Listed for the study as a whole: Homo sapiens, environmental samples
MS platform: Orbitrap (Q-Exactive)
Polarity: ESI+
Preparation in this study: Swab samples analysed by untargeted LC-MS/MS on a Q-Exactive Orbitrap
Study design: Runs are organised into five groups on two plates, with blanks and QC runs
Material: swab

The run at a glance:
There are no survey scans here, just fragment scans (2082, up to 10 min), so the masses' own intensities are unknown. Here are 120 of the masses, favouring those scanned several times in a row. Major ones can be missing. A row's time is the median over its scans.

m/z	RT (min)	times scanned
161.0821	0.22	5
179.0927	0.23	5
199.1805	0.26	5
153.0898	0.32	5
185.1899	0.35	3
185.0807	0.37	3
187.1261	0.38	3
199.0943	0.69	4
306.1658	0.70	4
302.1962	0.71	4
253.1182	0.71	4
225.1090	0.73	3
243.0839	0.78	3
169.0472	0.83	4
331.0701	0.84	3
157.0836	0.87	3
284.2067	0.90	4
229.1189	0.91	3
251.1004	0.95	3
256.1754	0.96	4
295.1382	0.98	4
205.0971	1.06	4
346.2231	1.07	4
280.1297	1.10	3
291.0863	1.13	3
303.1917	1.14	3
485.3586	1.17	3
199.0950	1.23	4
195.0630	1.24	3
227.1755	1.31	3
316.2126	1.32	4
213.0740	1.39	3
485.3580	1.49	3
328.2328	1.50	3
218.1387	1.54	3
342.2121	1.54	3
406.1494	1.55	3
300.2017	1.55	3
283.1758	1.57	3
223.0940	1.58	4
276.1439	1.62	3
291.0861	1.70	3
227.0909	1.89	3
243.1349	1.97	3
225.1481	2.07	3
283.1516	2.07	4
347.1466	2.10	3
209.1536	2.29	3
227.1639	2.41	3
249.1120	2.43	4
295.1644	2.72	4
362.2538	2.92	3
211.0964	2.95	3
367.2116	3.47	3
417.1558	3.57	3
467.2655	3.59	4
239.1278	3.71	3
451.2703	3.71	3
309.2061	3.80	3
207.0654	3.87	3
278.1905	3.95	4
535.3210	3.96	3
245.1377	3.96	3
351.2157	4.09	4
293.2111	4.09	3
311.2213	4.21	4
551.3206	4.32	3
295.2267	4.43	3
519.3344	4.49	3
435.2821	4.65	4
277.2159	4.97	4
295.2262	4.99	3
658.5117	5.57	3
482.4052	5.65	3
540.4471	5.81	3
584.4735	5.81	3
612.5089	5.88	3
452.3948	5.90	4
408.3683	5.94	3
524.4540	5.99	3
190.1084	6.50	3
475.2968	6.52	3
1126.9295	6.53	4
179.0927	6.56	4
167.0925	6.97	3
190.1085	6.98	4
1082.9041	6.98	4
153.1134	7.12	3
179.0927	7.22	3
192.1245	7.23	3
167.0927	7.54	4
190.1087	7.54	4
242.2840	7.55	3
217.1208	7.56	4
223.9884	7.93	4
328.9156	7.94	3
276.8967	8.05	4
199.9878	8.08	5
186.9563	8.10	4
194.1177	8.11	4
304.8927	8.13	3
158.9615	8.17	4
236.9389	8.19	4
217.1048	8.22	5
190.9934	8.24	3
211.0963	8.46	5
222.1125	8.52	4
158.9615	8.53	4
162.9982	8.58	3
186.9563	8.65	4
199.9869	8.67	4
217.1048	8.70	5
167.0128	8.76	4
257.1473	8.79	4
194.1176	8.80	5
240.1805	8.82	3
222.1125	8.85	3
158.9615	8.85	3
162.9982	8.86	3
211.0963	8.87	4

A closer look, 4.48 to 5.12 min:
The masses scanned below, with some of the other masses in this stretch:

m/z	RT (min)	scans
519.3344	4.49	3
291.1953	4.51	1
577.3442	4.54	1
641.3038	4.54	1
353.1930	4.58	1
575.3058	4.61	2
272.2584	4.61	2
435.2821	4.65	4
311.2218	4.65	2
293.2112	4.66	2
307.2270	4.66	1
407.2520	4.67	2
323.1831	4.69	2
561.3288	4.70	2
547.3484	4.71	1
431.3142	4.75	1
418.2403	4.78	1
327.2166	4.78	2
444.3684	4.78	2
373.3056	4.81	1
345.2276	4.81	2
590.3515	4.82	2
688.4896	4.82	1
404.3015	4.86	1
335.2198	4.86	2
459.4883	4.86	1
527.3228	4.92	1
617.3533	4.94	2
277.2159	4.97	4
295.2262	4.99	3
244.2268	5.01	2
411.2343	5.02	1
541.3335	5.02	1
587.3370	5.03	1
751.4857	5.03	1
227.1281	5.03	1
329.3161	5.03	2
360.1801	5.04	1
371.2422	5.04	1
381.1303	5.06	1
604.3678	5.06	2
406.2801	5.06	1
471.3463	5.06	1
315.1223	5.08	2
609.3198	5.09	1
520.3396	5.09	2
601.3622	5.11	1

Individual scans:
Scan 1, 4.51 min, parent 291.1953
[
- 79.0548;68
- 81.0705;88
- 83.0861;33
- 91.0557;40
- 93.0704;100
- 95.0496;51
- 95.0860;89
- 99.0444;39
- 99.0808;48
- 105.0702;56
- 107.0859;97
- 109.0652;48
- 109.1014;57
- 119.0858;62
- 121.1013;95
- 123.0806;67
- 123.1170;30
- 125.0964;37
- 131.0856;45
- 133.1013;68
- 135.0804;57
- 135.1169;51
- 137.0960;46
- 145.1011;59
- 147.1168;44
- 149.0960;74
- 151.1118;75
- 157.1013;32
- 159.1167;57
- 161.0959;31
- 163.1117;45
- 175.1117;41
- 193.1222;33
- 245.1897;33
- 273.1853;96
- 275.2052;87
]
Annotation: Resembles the [M+H]+ spectrum of FA 18:4 (m/z 277.2162); the precursor differs by +O -H2. (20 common, 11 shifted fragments) That gives C18H26O3 ([M+H]+). The scaffold is a hypothesis.
Peak formulas, by exact mass:
  79.0548 C6H7+
  81.0705 C6H9+
  83.0861 C6H11+
  93.0704 C7H9+
  95.0496 C6H7O+
  95.0860 C7H11+
  99.0444 C5H7O2+
  99.0808 C6H11O+
  105.0702 C8H9+
  107.0859 C8H11+
  109.0652 C7H9O+
  109.1014 C8H13+
  119.0858 C9H11+
  121.1013 C9H13+
  123.0806 C8H11O+
  123.1170 C9H15+
  131.0856 C10H11+
  133.1013 C10H13+
  135.0804 C9H11O+
  135.1169 C10H15+
  137.0960 C9H13O+
  145.1011 C11H13+
  147.1168 C11H15+
  149.0960 C10H13O+
  151.1118 C10H15O+
  159.1167 C12H15+
  161.0959 C11H13O+
  163.1117 C11H15O+
  175.1117 C12H15O+
  193.1222 C12H17O2+ (loss of C6H10O)
  273.1853 C18H25O2+ (loss of H2O)

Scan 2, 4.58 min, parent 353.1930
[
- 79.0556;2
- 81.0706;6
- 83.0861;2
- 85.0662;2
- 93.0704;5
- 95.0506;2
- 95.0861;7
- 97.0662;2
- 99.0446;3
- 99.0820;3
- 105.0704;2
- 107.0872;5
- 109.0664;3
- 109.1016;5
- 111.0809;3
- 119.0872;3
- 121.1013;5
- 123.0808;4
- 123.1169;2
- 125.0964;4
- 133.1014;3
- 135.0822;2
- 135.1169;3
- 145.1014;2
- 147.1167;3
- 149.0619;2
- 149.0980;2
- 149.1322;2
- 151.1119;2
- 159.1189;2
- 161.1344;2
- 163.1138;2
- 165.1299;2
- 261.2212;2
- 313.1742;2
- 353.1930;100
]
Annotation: Likely formula C17H30O6 ([M+Na]+, ion C17H30NaO6+). This ion alone may not settle the call.
Peak formulas, by exact mass:
  81.0706 C6H9+
  83.0861 C6H11+
  93.0704 C7H9+
  95.0861 C7H11+
  99.0446 C5H7O2+
  105.0704 C8H9+
  109.1016 C8H13+
  111.0809 C7H11O+
  121.1013 C9H13+
  123.0808 C8H11O+
  123.1169 C9H15+
  125.0964 C8H13O+
  133.1014 C10H13+
  135.1169 C10H15+
  145.1014 C11H13+
  147.1167 C11H15+
  149.1322 C11H17+
  151.1119 C10H15O+
  353.1930 precursor

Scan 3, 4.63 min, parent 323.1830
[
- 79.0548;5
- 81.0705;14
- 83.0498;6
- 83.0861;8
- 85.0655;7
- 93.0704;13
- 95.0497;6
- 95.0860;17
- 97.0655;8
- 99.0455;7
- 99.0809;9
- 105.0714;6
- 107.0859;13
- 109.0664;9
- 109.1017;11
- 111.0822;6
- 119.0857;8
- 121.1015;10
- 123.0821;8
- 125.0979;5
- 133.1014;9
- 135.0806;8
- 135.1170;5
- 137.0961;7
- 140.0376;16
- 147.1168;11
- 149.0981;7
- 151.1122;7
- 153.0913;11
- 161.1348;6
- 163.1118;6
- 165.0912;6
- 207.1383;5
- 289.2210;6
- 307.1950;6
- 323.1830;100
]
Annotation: Likely formula C16H28O5 ([M+Na]+, ion C16H28NaO5+). This ion alone may not settle the call.
Peak formulas, by exact mass:
  79.0548 C6H7+
  81.0705 C6H9+
  83.0498 C5H7O+
  83.0861 C6H11+
  85.0655 C5H9O+
  93.0704 C7H9+
  95.0497 C6H7O+
  95.0860 C7H11+
  97.0655 C6H9O+
  99.0809 C6H11O+
  107.0859 C8H11+
  109.1017 C8H13+
  119.0857 C9H11+
  121.1015 C9H13+
  133.1014 C10H13+
  135.0806 C9H11O+
  135.1170 C10H15+
  137.0961 C9H13O+
  147.1168 C11H15+
  151.1122 C10H15O+
  153.0913 C9H13O2+
  163.1118 C11H15O+
  165.0912 C10H13O2+
  207.1383 C13H19O2+
  323.1830 precursor

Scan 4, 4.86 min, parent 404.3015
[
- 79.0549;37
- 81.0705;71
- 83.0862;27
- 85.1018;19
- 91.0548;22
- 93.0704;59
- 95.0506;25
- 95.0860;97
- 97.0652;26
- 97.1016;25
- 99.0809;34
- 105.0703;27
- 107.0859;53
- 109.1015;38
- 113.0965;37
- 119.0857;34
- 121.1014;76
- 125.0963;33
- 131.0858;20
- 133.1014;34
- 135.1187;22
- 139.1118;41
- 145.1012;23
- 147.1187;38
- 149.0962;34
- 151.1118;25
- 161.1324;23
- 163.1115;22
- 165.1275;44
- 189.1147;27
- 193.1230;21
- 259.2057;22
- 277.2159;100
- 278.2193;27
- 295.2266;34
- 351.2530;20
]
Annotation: Ion formula C21H42NO6+; adduct and structure open.
Peak formulas, by exact mass:
  79.0549 C6H7+
  81.0705 C6H9+
  83.0862 C6H11+
  85.1018 C6H13+
  91.0548 C7H7+
  93.0704 C7H9+
  95.0860 C7H11+
  97.0652 C6H9O+
  97.1016 C7H13+
  99.0809 C6H11O+
  105.0703 C8H9+
  107.0859 C8H11+
  109.1015 C8H13+
  113.0965 C7H13O+
  119.0857 C9H11+
  121.1014 C9H13+
  125.0963 C8H13O+
  131.0858 C10H11+
  133.1014 C10H13+
  139.1118 C9H15O+
  145.1012 C11H13+
  149.0962 C10H13O+
  151.1118 C10H15O+
  161.1324 C12H17+
  163.1115 C11H15O+
  165.1275 C11H17O+
  189.1147 C12H15NO+•
  193.1230 C12H17O2+
  259.2057 C18H27O+
  277.2159 C18H29O2+
  295.2266 C18H31O3+
  351.2530 C21H35O4+ (loss of 2 H2O + NH3)

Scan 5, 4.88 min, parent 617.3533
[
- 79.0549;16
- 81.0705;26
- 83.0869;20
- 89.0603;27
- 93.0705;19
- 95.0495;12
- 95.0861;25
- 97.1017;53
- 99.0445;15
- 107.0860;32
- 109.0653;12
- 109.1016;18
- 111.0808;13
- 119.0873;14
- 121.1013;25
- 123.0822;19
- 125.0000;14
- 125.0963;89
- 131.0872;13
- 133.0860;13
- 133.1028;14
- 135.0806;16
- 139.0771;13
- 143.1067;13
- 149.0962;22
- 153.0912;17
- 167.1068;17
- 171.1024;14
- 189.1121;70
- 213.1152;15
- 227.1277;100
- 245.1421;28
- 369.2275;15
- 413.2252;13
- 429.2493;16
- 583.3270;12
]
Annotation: Tentative composition C31H53O12+. This ion alone may not settle the call.
Peak formulas, by exact mass:
  79.0549 C6H7+
  81.0705 C6H9+
  89.0603 C4H9O2+
  93.0705 C7H9+
  95.0495 C6H7O+
  95.0861 C7H11+
  97.1017 C7H13+
  99.0445 C5H7O2+
  107.0860 C8H11+
  109.0653 C7H9O+
  109.1016 C8H13+
  111.0808 C7H11O+
  121.1013 C9H13+
  125.0963 C8H13O+
  133.0860 C6H13O3+
  135.0806 C9H11O+
  143.1067 C8H15O2+
  149.0962 C10H13O+
  153.0912 C9H13O2+
  167.1068 C10H15O2+
  171.1024 C9H15O3+
  189.1121 C9H17O4+
  227.1277 C12H19O4+
  369.2275 C20H33O6+
  429.2493 C22H37O8+

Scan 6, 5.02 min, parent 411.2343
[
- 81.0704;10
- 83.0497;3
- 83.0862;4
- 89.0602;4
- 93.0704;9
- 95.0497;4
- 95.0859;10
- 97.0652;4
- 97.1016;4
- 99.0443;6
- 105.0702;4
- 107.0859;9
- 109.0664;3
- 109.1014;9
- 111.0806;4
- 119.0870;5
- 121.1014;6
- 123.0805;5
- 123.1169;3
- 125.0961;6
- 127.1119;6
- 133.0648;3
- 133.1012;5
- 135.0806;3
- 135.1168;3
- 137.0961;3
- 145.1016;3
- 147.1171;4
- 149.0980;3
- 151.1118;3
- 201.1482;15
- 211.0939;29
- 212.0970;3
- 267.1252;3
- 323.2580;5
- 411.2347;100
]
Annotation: Fragments with one fitting formula: 151.1118 C10H15O+, 147.1171 C11H15+, 145.1016 C11H13+, 137.0961 C9H13O+, 135.1168 C10H15+, 135.0806 C9H11O+, 133.1012 C10H13+, 127.1119 C8H15O+, 125.0961 C8H13O+, 123.1169 C9H15+, 123.0805 C8H11O+, 121.1014 C9H13+, 111.0806 C7H11O+, 109.1014 C8H13+, 107.0859 C8H11+, 105.0702 C8H9+, 99.0443 C5H7O2+, 97.1016 C7H13+, 97.0652 C6H9O+, 95.0859 C7H11+, 95.0497 C6H7O+, 93.0704 C7H9+, 89.0602 C4H9O2+, 83.0862 C6H11+, 83.0497 C5H7O+, 81.0704 C6H9+. Formula candidates: C20H36NaO7+ 0.13. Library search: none.

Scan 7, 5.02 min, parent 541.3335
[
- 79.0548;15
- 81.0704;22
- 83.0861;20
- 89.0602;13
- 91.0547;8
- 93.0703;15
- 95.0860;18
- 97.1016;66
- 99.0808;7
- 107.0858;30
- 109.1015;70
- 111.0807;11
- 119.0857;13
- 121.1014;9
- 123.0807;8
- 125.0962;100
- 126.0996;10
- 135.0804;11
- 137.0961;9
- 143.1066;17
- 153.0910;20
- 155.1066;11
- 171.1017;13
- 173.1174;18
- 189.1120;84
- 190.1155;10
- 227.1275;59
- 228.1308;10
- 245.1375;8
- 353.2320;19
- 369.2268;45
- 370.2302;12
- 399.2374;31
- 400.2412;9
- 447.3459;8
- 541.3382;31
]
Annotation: Formula candidates: C24H49N2O11+ 0.73; C27H50NaO9+ 0.20. Under C24H49N2O11+: assigned ions: 399.2374 C21H35O7+, 227.1275 C12H19O4+, 189.1120 C9H17O4+, 173.1174 C9H17O3+, 171.1017 C9H15O3+, 155.1066 C9H15O2+, 153.0910 C9H13O2+, 143.1066 C8H15O2+, 137.0961 C9H13O+, 135.0804 C9H11O+, 125.0962 C8H13O+, 123.0807 C8H11O+, 121.1014 C9H13+, 119.0857 C9H11+, 111.0807 C7H11O+, 109.1015 C8H13+, 107.0858 C8H11+, 99.0808 C6H11O+, 97.1016 C7H13+, 95.0860 C7H11+, 93.0703 C7H9+, 91.0547 C7H7+, 89.0602 C4H9O2+, 83.0861 C6H11+, 81.0704 C6H9+, 79.0548 C6H7+. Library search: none.

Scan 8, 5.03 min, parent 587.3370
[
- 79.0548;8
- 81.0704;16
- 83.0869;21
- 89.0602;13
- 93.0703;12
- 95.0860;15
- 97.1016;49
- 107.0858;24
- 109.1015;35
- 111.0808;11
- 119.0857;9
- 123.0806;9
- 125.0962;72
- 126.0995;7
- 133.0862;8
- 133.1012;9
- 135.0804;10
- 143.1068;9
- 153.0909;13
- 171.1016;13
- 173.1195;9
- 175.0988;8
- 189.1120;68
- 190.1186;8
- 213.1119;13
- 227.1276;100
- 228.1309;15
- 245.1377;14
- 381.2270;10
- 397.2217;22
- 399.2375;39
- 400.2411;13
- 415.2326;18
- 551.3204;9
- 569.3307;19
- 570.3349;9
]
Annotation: Fragments with one fitting formula: 171.1016 C9H15O3+, 143.1068 C8H15O2+, 135.0804 C9H11O+, 133.1012 C10H13+, 133.0862 C6H13O3+, 125.0962 C8H13O+, 123.0806 C8H11O+, 119.0857 C9H11+, 111.0808 C7H11O+, 109.1015 C8H13+, 107.0858 C8H11+, 97.1016 C7H13+, 95.0860 C7H11+, 93.0703 C7H9+, 89.0602 C4H9O2+, 81.0704 C6H9+, 79.0548 C6H7+. No confident formula. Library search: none.

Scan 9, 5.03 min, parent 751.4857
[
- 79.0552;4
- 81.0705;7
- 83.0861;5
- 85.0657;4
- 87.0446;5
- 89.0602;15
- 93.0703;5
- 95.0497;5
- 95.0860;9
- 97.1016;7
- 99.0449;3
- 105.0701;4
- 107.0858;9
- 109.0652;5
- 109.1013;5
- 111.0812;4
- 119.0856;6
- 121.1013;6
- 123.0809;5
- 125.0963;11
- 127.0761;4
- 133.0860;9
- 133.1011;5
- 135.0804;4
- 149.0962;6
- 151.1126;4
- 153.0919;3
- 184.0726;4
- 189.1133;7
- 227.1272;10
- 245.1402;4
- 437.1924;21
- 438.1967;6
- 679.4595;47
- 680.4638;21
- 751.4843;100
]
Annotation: Fragments with one fitting formula: 153.0919 C9H13O2+, 149.0962 C10H13O+, 135.0804 C9H11O+, 133.1011 C10H13+, 133.0860 C6H13O3+, 127.0761 C7H11O2+, 125.0963 C8H13O+, 123.0809 C8H11O+, 121.1013 C9H13+, 119.0856 C9H11+, 111.0812 C7H11O+, 109.1013 C8H13+, 109.0652 C7H9O+, 107.0858 C8H11+, 105.0701 C8H9+, 97.1016 C7H13+, 95.0860 C7H11+, 95.0497 C6H7O+, 93.0703 C7H9+, 89.0602 C4H9O2+, 87.0446 C4H7O2+, 83.0861 C6H11+, 81.0705 C6H9+. Possible markers: 133.0860 (polyethylene glycol unit), 89.0602 (polyethylene glycol unit). No confident formula. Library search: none.

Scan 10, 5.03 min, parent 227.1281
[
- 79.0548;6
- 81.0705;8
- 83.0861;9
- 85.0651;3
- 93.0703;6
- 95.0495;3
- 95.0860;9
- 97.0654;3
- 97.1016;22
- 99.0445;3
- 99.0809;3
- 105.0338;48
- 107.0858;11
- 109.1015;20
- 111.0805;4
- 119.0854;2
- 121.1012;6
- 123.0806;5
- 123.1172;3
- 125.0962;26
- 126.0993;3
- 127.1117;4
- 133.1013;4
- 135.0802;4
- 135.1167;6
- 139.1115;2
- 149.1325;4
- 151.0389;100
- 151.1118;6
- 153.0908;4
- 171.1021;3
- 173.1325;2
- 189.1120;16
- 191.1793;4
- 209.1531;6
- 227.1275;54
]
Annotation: Ion formula C12H19O4+; adduct and structure open. May be an in-source fragment.
Peak formulas, by exact mass:
  79.0548 C6H7+
  81.0705 C6H9+
  83.0861 C6H11+
  93.0703 C7H9+
  95.0860 C7H11+
  97.1016 C7H13+
  105.0338 C7H5O+
  107.0858 C8H11+
  109.1015 C8H13+
  121.1012 C9H13+
  123.0806 C8H11O+
  125.0962 C8H13O+
  135.1167 C10H15+ (loss of C2H4O4)
  151.1118 C10H15O+ (loss of C2H4O3)
  189.1120 C9H17O4+ (loss of C3H2)
  227.1275 precursor

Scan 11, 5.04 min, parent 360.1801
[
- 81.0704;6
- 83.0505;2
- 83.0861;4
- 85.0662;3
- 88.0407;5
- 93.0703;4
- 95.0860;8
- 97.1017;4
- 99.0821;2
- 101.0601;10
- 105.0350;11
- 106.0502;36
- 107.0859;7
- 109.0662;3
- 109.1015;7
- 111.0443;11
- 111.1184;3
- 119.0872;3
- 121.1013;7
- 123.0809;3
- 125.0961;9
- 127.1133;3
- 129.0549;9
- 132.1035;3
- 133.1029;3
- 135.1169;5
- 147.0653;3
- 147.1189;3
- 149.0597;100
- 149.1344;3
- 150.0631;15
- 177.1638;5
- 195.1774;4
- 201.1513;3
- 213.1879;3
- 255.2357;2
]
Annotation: Tentative composition C20H26NO5+. This scan alone may not settle the call.
Peak formulas, by exact mass:
  81.0704 C6H9+
  83.0861 C6H11+
  93.0703 C7H9+
  95.0860 C7H11+
  97.1017 C7H13+
  101.0601 C5H9O2+
  107.0859 C8H11+
  109.1015 C8H13+
  111.0443 C6H7O2+
  121.1013 C9H13+
  125.0961 C8H13O+
  129.0549 C6H9O3+
  135.1169 C10H15+
  149.0597 C9H9O2+
  177.1638 C13H21+

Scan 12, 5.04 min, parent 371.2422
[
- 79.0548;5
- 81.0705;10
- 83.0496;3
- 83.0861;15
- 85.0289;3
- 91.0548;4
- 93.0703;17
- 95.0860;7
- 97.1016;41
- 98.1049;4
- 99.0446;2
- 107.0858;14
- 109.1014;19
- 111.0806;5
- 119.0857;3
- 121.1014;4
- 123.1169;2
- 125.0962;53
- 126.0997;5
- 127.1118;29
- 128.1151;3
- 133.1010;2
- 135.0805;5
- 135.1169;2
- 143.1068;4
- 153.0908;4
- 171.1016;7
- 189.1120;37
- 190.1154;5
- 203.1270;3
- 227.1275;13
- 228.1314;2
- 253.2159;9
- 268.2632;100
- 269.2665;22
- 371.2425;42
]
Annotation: Likely formula C20H34O6 ([M+H]+, ion C20H35O6+).
Peak formulas, by exact mass:
  79.0548 C6H7+
  81.0705 C6H9+
  83.0861 C6H11+
  91.0548 C7H7+
  93.0703 C7H9+
  95.0860 C7H11+
  97.1016 C7H13+
  107.0858 C8H11+
  109.1014 C8H13+
  111.0806 C7H11O+
  121.1014 C9H13+
  125.0962 C8H13O+
  127.1118 C8H15O+
  135.0805 C9H11O+
  171.1016 C9H15O3+
  189.1120 C9H17O4+
  227.1275 C12H19O4+
  253.2159 C16H29O2+
  371.2425 precursor

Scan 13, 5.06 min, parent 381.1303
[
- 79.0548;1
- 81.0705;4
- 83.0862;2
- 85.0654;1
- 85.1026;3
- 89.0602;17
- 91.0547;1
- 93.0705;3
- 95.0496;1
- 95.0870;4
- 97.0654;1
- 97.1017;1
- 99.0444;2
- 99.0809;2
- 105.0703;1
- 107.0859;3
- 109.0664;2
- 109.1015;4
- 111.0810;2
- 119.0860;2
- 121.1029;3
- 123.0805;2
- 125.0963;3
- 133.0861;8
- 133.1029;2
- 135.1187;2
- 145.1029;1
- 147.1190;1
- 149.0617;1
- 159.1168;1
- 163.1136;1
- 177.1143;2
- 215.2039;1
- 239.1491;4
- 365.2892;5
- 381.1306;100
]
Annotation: Tentative composition C20H22NaO6+. This scan alone may not settle the call.
Chance of each structure for C20H22O6 [M+Na]+:
  pinoresinol, COc1cc(C2OCC3C(c4ccc(O)c(OC)c4)OCC23)ccc1O (0.20)
  something else (0.80)
Peak formulas, by exact mass:
  79.0548 C6H7+
  81.0705 C6H9+
  83.0862 C6H11+
  85.0654 C5H9O+
  89.0602 C4H9O2+
  91.0547 C7H7+
  93.0705 C7H9+
  95.0496 C6H7O+
  97.0654 C6H9O+
  97.1017 C7H13+
  99.0444 C5H7O2+
  99.0809 C6H11O+
  105.0703 C8H9+
  107.0859 C8H11+
  109.1015 C8H13+
  111.0810 C7H11O+
  119.0860 C9H11+
  123.0805 C8H11O+
  125.0963 C8H13O+
  133.0861 C6H13O3+
  159.1168 C12H15+
  381.1306 precursor

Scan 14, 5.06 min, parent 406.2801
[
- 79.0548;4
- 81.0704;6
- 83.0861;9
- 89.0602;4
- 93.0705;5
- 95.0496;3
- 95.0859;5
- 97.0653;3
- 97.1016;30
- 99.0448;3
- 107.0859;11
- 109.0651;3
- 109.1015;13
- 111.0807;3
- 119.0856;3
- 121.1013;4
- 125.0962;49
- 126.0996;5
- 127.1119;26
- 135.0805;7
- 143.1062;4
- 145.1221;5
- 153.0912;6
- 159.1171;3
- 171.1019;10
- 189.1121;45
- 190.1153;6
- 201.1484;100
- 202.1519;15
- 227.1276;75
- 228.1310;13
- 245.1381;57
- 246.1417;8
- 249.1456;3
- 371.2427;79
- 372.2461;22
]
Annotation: Tentative composition C20H40NO7+.
Peak formulas, by exact mass:
  81.0704 C6H9+
  83.0861 C6H11+
  93.0705 C7H9+
  95.0859 C7H11+
  97.1016 C7H13+
  107.0859 C8H11+
  109.1015 C8H13+
  125.0962 C8H13O+
  127.1119 C8H15O+
  135.0805 C9H11O+
  143.1062 C8H15O2+
  145.1221 C8H17O2+
  153.0912 C9H13O2+
  171.1019 C9H15O3+
  189.1121 C9H17O4+
  201.1484 C11H21O3+
  245.1381 C12H21O5+
  371.2427 C20H35O6+ (loss of H2O + NH3)

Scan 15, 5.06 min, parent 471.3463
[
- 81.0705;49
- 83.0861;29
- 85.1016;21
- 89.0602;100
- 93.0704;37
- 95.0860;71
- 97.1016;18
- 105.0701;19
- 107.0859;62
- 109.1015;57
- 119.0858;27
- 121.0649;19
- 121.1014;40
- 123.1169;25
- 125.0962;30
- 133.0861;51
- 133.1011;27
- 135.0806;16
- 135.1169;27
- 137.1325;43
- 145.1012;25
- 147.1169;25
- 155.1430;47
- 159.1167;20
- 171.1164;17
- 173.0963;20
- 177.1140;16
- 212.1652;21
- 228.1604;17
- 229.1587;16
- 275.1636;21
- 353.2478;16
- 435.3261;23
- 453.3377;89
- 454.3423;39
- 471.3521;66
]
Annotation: Losses from the precursor: H2O to 453.3377, 2 H2O to 435.3261. Fragments with one fitting formula: 159.1167 C12H15+, 155.1430 C10H19O+, 147.1169 C11H15+, 145.1012 C11H13+, 137.1325 C10H17+, 135.1169 C10H15+, 135.0806 C9H11O+, 133.1011 C10H13+, 133.0861 C6H13O3+, 125.0962 C8H13O+, 123.1169 C9H15+, 121.1014 C9H13+, 121.0649 C8H9O+, 119.0858 C9H11+, 109.1015 C8H13+, 107.0859 C8H11+, 105.0701 C8H9+, 97.1016 C7H13+, 95.0860 C7H11+, 93.0704 C7H9+, 89.0602 C4H9O2+, 85.1016 C6H13+, 83.0861 C6H11+, 81.0705 C6H9+. Possible markers: 133.0861 (polyethylene glycol unit), 89.0602 (polyethylene glycol unit). No confident formula. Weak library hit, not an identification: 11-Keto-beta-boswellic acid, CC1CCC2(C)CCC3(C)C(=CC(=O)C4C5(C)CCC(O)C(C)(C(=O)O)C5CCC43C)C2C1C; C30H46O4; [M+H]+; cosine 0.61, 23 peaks. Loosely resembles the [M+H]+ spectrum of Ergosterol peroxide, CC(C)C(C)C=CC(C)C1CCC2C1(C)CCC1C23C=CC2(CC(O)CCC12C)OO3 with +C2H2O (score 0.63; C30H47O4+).

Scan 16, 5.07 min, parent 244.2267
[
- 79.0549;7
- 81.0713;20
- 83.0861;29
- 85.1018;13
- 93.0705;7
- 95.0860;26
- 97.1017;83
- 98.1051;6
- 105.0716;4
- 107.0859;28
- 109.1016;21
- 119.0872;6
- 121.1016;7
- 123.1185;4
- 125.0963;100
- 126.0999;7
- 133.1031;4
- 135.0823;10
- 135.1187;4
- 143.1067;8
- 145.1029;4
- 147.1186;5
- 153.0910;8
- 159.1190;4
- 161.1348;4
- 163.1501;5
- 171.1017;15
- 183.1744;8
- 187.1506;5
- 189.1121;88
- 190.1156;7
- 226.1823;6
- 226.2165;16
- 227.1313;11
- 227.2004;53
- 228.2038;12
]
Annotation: Losses from the precursor: NH3 to 227.2004, H2O to 226.2165. Fragments with one fitting formula: 143.1067 C8H15O2+, 97.1017 C7H13+, 85.1018 C6H13+, 83.0861 C6H11+. No confident formula. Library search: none.

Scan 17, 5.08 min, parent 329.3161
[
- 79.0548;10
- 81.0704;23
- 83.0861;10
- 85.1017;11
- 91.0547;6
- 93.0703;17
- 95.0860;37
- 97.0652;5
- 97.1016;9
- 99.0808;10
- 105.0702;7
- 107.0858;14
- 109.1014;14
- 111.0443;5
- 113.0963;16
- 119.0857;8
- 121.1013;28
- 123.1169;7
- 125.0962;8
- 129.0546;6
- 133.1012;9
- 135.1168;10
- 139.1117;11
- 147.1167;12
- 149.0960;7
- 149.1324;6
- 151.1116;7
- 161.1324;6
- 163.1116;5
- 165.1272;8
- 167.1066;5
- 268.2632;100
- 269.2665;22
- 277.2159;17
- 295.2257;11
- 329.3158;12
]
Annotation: Likely formula C19H40N2O2 ([M+H]+, ion C19H41N2O2+).
Chance of each structure for C19H40N2O2 [M+H]+:
  N,N-dimethyl-3-(tetradecanoylamino)propan-1-amine oxide, CCCCCCCCCCCCCC(=O)NCCC[N+](C)(C)[O-] (0.16)
  something else (0.84)
Peak formulas, by exact mass:
  79.0548 C6H7+
  81.0704 C6H9+
  83.0861 C6H11+
  85.1017 C6H13+
  91.0547 C7H7+
  93.0703 C7H9+
  95.0860 C7H11+
  97.0652 C6H9O+
  97.1016 C7H13+
  99.0808 C6H11O+
  105.0702 C8H9+
  107.0858 C8H11+
  109.1014 C8H13+
  111.0443 C6H7O2+
  113.0963 C7H13O+
  119.0857 C9H11+
  121.1013 C9H13+
  123.1169 C9H15+
  125.0962 C8H13O+
  133.1012 C10H13+
  135.1168 C10H15+
  139.1117 C9H15O+
  147.1167 C11H15+
  149.0960 C10H13O+
  149.1324 C11H17+
  151.1116 C10H15O+
  161.1324 C12H17+
  163.1116 C11H15O+
  165.1272 C11H17O+
  167.1066 C10H15O2+
  268.2632 C17H34NO+ (loss of C2H7NO)
  329.3158 precursor

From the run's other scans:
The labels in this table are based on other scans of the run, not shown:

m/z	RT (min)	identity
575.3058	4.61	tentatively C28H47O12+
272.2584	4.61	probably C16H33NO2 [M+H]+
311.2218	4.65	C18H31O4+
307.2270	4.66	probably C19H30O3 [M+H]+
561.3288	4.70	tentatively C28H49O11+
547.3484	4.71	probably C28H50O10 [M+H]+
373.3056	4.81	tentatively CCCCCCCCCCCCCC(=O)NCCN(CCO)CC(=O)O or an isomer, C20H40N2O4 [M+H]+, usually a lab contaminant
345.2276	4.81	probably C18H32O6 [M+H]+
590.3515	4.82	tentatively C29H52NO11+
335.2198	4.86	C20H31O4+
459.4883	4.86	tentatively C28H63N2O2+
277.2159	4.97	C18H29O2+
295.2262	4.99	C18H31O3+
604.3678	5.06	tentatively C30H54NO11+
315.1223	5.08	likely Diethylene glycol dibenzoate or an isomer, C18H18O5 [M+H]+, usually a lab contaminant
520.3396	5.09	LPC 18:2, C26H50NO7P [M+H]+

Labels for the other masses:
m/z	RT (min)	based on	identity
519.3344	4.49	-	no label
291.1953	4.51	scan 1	probably C18H26O3 [M+H]+
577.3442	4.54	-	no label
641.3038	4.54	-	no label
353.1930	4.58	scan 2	probably C17H30O6 [M+Na]+
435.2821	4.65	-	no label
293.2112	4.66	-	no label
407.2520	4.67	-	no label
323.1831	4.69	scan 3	probably C16H28O5 [M+Na]+
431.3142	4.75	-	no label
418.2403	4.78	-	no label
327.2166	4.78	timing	probably [M+H-H2O]+ of the molecule that gives 345.2276 (C18H32O6)
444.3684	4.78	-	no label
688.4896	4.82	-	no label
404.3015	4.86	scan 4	C21H42NO6+
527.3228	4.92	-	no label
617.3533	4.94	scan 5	tentatively C31H53O12+
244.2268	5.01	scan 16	no label
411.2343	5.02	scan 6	no label
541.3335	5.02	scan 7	no label
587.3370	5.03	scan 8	no label
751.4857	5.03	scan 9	no label
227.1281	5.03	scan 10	C12H19O4+
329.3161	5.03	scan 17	probably C19H40N2O2 [M+H]+
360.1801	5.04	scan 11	tentatively C20H26NO5+
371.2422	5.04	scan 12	probably C20H34O6 [M+H]+
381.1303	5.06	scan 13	tentatively C20H22NaO6+
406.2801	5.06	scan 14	tentatively C20H40NO7+
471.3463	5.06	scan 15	no label
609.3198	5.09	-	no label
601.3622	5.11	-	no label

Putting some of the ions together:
- At 4.81 min, 2 masses probably come from one molecule, C18H32O6: 345.2276 [M+H]+ and 327.2166 [M+H-H2O]+.